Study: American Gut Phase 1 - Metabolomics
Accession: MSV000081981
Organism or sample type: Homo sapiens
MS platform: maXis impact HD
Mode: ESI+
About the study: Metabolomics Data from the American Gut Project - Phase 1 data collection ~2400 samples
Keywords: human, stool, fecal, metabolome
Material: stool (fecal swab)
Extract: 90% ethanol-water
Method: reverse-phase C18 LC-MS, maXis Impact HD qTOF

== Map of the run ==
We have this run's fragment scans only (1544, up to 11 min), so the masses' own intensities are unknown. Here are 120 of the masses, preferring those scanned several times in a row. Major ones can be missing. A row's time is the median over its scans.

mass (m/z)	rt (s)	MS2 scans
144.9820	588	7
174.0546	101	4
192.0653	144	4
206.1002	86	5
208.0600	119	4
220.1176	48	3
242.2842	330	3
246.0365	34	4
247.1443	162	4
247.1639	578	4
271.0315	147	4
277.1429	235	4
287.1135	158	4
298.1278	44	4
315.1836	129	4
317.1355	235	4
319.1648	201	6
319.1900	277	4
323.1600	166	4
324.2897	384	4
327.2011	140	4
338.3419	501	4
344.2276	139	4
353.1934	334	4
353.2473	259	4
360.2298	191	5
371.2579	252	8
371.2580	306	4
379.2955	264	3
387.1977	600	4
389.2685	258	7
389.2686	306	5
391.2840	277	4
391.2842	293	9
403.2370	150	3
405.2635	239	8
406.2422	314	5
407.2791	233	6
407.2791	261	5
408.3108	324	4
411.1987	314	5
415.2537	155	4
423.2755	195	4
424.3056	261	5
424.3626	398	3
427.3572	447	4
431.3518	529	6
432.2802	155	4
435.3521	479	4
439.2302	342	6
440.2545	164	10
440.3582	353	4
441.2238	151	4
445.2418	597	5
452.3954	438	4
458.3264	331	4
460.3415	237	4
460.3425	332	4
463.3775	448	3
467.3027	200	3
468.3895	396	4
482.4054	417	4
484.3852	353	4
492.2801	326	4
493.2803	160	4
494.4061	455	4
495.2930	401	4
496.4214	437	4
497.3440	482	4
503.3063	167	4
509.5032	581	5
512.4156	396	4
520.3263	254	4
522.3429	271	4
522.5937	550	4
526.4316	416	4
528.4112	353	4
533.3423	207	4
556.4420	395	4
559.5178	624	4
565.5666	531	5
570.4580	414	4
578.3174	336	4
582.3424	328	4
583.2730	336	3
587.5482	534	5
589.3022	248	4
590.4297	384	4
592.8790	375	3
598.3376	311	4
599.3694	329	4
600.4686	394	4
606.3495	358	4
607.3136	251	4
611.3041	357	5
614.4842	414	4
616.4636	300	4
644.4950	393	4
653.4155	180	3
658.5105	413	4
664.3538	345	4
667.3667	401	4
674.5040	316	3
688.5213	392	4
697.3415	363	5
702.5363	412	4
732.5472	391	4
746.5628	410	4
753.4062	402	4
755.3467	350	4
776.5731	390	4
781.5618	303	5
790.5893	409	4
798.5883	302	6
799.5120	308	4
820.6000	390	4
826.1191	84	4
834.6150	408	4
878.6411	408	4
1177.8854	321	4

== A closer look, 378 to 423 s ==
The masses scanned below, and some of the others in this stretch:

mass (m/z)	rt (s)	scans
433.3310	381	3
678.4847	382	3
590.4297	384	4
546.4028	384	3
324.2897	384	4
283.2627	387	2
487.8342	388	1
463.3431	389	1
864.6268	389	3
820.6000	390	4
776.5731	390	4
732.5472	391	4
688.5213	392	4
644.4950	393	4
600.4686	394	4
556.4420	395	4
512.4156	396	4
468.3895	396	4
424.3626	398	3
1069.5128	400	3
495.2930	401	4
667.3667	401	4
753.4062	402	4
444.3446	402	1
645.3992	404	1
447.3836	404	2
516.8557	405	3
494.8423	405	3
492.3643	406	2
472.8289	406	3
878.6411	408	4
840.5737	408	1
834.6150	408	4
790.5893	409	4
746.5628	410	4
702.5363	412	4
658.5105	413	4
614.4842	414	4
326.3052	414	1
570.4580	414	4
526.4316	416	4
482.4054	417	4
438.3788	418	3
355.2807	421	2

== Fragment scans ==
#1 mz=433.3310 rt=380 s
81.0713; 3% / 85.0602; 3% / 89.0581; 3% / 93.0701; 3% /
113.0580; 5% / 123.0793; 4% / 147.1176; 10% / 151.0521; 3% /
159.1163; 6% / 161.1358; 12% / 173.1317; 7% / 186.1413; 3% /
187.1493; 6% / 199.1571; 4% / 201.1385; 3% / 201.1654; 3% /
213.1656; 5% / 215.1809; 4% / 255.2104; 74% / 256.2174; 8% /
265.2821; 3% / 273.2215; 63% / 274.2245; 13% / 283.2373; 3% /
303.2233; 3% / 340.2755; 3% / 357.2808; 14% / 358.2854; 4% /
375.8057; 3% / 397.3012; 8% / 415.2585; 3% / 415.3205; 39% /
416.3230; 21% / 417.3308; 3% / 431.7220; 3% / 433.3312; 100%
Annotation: Fragments: 415.3205 C27H43O3+, 273.2215 C19H29O+, 255.2104 C19H27+. The ion is C27H45O4+.

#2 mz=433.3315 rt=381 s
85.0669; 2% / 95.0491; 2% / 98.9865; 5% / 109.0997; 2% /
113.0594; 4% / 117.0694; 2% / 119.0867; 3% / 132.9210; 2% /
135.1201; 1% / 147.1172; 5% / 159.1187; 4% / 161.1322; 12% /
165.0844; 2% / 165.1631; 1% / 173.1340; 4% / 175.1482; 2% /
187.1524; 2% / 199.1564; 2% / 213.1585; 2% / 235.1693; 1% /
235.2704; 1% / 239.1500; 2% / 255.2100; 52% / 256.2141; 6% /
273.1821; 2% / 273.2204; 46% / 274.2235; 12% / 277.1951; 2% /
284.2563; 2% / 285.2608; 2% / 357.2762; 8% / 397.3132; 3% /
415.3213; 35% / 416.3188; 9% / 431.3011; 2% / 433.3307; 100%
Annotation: Fragments: 415.3213 C27H43O3+, 273.2204 C19H29O+, 255.2100 C19H27+, 161.1322 C12H17+, 147.1172 C11H15+, 113.0594 C6H9O2+. Ion C27H45O4+, likely [M+H]+ of C27H44O4; structure open.

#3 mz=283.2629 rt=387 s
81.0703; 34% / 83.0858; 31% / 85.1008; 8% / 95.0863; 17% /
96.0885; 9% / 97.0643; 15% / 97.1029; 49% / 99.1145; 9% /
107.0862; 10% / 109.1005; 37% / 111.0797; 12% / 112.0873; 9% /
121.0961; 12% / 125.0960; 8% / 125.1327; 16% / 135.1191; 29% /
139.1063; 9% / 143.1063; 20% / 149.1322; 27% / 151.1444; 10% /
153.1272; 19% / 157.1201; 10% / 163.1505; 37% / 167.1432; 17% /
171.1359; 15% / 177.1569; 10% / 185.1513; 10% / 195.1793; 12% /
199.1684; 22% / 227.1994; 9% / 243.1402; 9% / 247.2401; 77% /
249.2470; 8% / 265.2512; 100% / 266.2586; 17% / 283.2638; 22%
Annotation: Fragment formulas: 265.2512 C18H33O+, 199.1684 C12H23O2+, 149.1322 C11H17+, 109.1005 C8H13+, 83.0858 C6H11+, 81.0703 C6H9+. The ion is C18H35O2+.

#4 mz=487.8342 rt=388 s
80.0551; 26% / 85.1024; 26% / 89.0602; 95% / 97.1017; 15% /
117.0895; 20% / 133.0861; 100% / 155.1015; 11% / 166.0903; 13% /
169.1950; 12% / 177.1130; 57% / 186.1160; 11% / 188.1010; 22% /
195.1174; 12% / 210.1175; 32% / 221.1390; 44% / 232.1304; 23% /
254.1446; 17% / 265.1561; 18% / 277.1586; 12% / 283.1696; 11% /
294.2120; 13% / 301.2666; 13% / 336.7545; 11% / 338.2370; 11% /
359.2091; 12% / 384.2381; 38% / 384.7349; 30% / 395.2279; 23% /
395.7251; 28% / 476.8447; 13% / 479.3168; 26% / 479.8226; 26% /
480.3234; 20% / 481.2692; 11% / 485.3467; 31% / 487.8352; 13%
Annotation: Low-mass fragments fit 169.1950 C12H25+, 97.1017 C7H13+, 89.0602 C4H9O2+. Often a marker: 89.0602 (polyethylene glycol unit); isomers are possible. No confident formula. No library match.

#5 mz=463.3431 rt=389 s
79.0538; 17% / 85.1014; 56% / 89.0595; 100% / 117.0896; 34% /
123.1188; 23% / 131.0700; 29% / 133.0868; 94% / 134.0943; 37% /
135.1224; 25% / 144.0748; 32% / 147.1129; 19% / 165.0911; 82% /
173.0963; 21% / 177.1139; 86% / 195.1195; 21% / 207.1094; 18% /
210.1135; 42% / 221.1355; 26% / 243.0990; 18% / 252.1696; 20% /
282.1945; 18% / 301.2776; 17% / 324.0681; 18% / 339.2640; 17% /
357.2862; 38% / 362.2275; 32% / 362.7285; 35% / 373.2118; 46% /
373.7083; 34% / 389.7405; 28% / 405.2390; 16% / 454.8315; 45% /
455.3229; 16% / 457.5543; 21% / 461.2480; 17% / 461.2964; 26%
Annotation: Ion formula probably C28H47O5+.

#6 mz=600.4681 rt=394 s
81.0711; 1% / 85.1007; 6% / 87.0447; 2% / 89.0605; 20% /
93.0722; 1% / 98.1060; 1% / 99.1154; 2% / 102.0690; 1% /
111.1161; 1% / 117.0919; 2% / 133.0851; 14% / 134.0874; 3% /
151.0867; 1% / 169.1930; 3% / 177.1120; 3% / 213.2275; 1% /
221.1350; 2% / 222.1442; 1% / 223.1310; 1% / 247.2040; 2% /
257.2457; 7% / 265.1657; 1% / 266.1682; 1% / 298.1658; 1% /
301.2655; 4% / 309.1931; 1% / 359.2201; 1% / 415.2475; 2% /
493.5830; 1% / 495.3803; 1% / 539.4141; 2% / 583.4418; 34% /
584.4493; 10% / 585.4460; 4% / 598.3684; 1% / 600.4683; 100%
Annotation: Precursor loses NH3 to 583.4418. Tentatively Polidocanol, CCCCCCCCCCCCOCCOCCOCCOCCOCCOCCOCCOCCOCCO or a related isomer (C30H62O10, [M+NH4]+). This scan alone may not settle the call.

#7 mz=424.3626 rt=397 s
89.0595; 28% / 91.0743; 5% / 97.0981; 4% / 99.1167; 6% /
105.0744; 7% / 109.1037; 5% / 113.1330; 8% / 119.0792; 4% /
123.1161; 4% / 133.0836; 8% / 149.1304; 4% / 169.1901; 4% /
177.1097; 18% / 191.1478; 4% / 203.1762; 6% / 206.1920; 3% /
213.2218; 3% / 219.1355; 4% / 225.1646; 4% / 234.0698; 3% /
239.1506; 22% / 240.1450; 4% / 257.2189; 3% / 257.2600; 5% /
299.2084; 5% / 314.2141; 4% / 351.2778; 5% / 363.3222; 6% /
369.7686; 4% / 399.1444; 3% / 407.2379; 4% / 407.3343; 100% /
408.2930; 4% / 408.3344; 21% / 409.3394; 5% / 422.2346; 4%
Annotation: Ion formula probably C22H50NO6+. This scan alone may not settle the call.

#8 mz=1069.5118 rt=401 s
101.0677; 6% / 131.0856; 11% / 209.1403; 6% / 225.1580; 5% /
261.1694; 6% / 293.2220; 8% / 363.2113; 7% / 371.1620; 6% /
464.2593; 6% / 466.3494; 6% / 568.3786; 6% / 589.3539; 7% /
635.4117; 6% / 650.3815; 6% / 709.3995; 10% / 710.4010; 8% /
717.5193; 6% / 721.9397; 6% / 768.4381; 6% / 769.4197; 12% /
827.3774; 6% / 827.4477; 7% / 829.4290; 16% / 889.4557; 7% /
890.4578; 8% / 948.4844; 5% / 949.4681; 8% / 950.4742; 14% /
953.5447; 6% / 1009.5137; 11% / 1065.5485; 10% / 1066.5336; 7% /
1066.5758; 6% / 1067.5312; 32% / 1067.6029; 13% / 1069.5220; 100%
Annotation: Ion formula probably C51H82NaO22+. This scan alone may not settle the call.

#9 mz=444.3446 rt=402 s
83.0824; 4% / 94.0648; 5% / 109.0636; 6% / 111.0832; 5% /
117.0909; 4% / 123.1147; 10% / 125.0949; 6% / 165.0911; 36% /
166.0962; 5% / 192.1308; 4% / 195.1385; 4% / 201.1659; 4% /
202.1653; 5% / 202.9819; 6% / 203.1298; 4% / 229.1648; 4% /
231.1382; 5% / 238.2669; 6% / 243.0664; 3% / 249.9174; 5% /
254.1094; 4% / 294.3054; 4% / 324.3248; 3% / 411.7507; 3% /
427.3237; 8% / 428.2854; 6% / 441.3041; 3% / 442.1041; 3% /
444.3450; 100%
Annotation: Ion formula probably C28H46NO3+. This scan alone may not settle the call.

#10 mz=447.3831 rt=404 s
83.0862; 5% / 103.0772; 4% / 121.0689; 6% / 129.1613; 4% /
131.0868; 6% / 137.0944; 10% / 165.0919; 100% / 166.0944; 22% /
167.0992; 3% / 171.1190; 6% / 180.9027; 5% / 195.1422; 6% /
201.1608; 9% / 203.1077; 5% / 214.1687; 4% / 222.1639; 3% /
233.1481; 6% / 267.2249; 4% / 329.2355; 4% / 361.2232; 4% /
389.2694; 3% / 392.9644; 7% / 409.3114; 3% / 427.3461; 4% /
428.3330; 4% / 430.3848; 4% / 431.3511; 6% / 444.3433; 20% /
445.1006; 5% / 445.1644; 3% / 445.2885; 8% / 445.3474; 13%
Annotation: Fragments: 431.3511 C28H47O3+, 203.1077 C13H15O2+, 165.0919 C10H13O2+, 83.0862 C6H11+. Ion C29H51O3+, likely [M+H]+ of C29H50O3; structure open.
Possible structures for C29H50O3 [M+H]+ (probability):
Cc1c(C)c2c(c(C)c1O)CCC(C)(CCCC(C)CC(O)CC(C)CCCC(C)C)O2 (21%)
13-hydroxy-alpha-tocopherol, Cc1c(C)c2c(c(C)c1O)CCC(C)(CCCC(C)CCCC(C)CCCC(C)CO)O2 (17%)
Cc1c(C)c2c(c(C)c1O)CCC(C)(CCCC(C)CCCC(C)CCCC(C)(C)O)O2 (7%)
Cc1c(C)c2c(c(C)c1O)CCC(C)(CCCC(C)CCCC(C)CCC(O)C(C)C)O2 (5%)
Cc1c(C)c2c(c(C)c1O)CCC(C)(COCCC(C)CCCC(C)CCCC(C)C)O2 (3%)
none of these (47%)

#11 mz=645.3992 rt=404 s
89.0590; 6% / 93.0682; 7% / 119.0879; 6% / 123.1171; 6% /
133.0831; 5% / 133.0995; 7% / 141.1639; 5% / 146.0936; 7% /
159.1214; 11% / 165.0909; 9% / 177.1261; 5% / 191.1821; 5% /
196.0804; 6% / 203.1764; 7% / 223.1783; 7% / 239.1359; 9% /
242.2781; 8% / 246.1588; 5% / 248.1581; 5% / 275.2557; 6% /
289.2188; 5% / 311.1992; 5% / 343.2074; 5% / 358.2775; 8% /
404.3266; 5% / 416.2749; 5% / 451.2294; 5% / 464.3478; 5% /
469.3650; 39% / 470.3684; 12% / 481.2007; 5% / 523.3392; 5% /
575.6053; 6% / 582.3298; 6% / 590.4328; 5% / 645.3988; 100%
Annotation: Precursor loses C6H8O6 to 469.3650. Low-mass fragments fit 141.1639 C10H21+, 123.1171 C9H15+, 89.0590 C4H9O2+. Often a marker: 89.0590 (polyethylene glycol unit); isomers are possible. No confident formula. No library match.

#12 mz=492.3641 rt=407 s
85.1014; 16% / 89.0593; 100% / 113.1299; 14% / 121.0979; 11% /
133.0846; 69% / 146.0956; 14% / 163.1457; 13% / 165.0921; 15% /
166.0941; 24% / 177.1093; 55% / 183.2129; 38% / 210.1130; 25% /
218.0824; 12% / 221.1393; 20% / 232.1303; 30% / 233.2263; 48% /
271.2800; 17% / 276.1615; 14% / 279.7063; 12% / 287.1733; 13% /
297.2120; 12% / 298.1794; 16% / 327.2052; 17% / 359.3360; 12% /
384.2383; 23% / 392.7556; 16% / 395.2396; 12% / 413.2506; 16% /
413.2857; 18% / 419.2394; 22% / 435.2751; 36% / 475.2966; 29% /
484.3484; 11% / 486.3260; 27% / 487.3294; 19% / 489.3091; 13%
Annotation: Low-mass fragments fit 89.0593 C4H9O2+, 85.1014 C6H13+. Often a marker: 89.0593 (polyethylene glycol unit); isomers are possible. No confident formula. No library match.

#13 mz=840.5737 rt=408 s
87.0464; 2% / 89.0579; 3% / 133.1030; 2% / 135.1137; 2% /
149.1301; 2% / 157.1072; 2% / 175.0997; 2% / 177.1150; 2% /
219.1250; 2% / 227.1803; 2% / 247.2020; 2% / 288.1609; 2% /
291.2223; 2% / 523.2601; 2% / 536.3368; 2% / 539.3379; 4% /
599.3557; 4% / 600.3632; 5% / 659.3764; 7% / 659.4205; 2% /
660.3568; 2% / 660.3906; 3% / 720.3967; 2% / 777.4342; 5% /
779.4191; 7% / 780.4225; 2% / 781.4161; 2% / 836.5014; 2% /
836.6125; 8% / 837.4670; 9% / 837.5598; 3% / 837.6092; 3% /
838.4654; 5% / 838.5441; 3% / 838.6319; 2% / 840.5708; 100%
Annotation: Ion formula probably C46H83NO10P+.

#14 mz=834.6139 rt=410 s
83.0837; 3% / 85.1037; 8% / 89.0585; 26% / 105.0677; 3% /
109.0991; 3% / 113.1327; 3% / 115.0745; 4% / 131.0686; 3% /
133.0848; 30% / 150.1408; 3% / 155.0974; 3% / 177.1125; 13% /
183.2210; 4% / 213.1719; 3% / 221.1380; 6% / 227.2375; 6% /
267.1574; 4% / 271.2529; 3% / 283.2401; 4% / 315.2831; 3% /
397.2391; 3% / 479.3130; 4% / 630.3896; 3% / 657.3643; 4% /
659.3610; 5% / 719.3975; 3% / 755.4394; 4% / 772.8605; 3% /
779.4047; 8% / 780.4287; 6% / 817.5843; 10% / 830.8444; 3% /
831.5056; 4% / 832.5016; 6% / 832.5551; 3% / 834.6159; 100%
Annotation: Ion formula probably C41H88NO15+. This scan alone may not settle the call.

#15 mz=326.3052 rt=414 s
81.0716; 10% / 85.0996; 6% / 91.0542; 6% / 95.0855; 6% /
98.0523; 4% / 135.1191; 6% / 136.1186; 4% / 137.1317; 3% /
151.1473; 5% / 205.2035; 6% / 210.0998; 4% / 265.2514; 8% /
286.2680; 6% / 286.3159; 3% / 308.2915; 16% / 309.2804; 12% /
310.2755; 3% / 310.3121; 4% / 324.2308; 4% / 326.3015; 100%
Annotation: Precursor loses NH3 to 309.2804. Low-mass fragments fit 137.1317 C10H17+, 95.0855 C7H11+, 91.0542 C7H7+. Often a marker: 91.0542 (benzyl or tropylium); isomers are possible. No confident formula. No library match.

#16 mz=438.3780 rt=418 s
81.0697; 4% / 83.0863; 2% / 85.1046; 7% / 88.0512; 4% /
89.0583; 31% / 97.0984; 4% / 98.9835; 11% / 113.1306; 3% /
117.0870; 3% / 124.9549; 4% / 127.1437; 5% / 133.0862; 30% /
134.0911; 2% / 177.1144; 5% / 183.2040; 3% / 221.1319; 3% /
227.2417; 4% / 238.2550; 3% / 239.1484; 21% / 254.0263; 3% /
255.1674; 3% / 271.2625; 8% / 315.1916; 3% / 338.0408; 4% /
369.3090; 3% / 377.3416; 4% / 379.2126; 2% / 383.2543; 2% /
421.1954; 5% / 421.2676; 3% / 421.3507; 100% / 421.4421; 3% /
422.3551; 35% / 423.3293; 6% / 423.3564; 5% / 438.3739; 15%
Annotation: Precursor loses NH3 to 421.3507. Ion formula probably C23H52NO6+. This ion alone may not settle the call.

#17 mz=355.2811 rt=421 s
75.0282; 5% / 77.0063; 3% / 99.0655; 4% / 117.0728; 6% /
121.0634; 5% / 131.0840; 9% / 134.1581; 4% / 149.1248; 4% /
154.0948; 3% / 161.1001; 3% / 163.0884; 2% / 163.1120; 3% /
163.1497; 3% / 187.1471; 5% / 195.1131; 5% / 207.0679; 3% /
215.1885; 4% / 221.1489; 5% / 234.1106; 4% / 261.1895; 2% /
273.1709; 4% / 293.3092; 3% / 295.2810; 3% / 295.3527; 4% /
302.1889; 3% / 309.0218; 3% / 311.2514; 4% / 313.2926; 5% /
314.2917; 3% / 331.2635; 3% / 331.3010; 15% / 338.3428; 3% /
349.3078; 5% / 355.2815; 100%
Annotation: Ion formula probably C19H40NaO4+. This ion alone may not settle the call.

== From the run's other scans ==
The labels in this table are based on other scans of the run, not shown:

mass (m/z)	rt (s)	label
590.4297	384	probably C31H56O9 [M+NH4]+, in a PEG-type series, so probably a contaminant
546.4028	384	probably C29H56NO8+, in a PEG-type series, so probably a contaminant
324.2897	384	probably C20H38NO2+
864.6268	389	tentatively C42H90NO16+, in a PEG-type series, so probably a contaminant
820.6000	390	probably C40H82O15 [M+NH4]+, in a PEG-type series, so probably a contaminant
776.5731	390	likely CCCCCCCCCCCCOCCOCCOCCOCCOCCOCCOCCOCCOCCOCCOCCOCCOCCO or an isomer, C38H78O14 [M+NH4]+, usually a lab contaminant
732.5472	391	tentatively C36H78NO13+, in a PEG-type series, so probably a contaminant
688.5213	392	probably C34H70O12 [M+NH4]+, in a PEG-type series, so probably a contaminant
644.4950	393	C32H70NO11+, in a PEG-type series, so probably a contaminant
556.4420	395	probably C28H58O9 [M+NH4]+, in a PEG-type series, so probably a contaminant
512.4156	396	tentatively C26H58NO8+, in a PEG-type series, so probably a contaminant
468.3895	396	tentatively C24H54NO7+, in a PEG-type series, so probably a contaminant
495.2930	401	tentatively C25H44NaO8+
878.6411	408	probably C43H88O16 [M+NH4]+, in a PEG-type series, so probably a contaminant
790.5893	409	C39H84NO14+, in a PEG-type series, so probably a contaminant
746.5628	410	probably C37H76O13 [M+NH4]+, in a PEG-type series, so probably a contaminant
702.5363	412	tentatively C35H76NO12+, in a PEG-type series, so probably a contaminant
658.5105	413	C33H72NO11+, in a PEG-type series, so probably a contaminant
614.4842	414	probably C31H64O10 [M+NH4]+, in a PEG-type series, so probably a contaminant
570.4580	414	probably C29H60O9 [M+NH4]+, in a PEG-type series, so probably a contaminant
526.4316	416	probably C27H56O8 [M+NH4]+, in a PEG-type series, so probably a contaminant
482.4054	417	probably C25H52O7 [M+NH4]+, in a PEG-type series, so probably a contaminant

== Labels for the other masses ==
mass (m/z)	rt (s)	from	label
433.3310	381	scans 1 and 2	probably C27H44O4 [M+H]+
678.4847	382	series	likely a PEG-type polymer or detergent, one of a series 44.026 Da apart in neutral mass
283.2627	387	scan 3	C18H35O2+
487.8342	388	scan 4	no label
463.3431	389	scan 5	tentatively C28H47O5+
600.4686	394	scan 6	tentatively Polidocanol or an isomer, C30H62O10 [M+NH4]+, usually a lab contaminant
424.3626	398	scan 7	tentatively C22H50NO6+, in a PEG-type series, so probably a contaminant
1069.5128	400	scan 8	tentatively C51H82NaO22+
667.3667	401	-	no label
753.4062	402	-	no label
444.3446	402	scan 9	tentatively C28H46NO3+
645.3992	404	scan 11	no label
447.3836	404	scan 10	probably C29H50O3 [M+H]+
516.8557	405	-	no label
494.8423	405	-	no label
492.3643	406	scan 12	no label
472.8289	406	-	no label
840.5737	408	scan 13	tentatively C46H83NO10P+
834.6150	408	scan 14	tentatively C41H88NO15+, in a PEG-type series, so probably a contaminant
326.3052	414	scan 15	no label
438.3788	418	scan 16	tentatively C23H52NO6+, in a PEG-type series, so probably a contaminant
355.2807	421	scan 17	tentatively C19H40NaO4+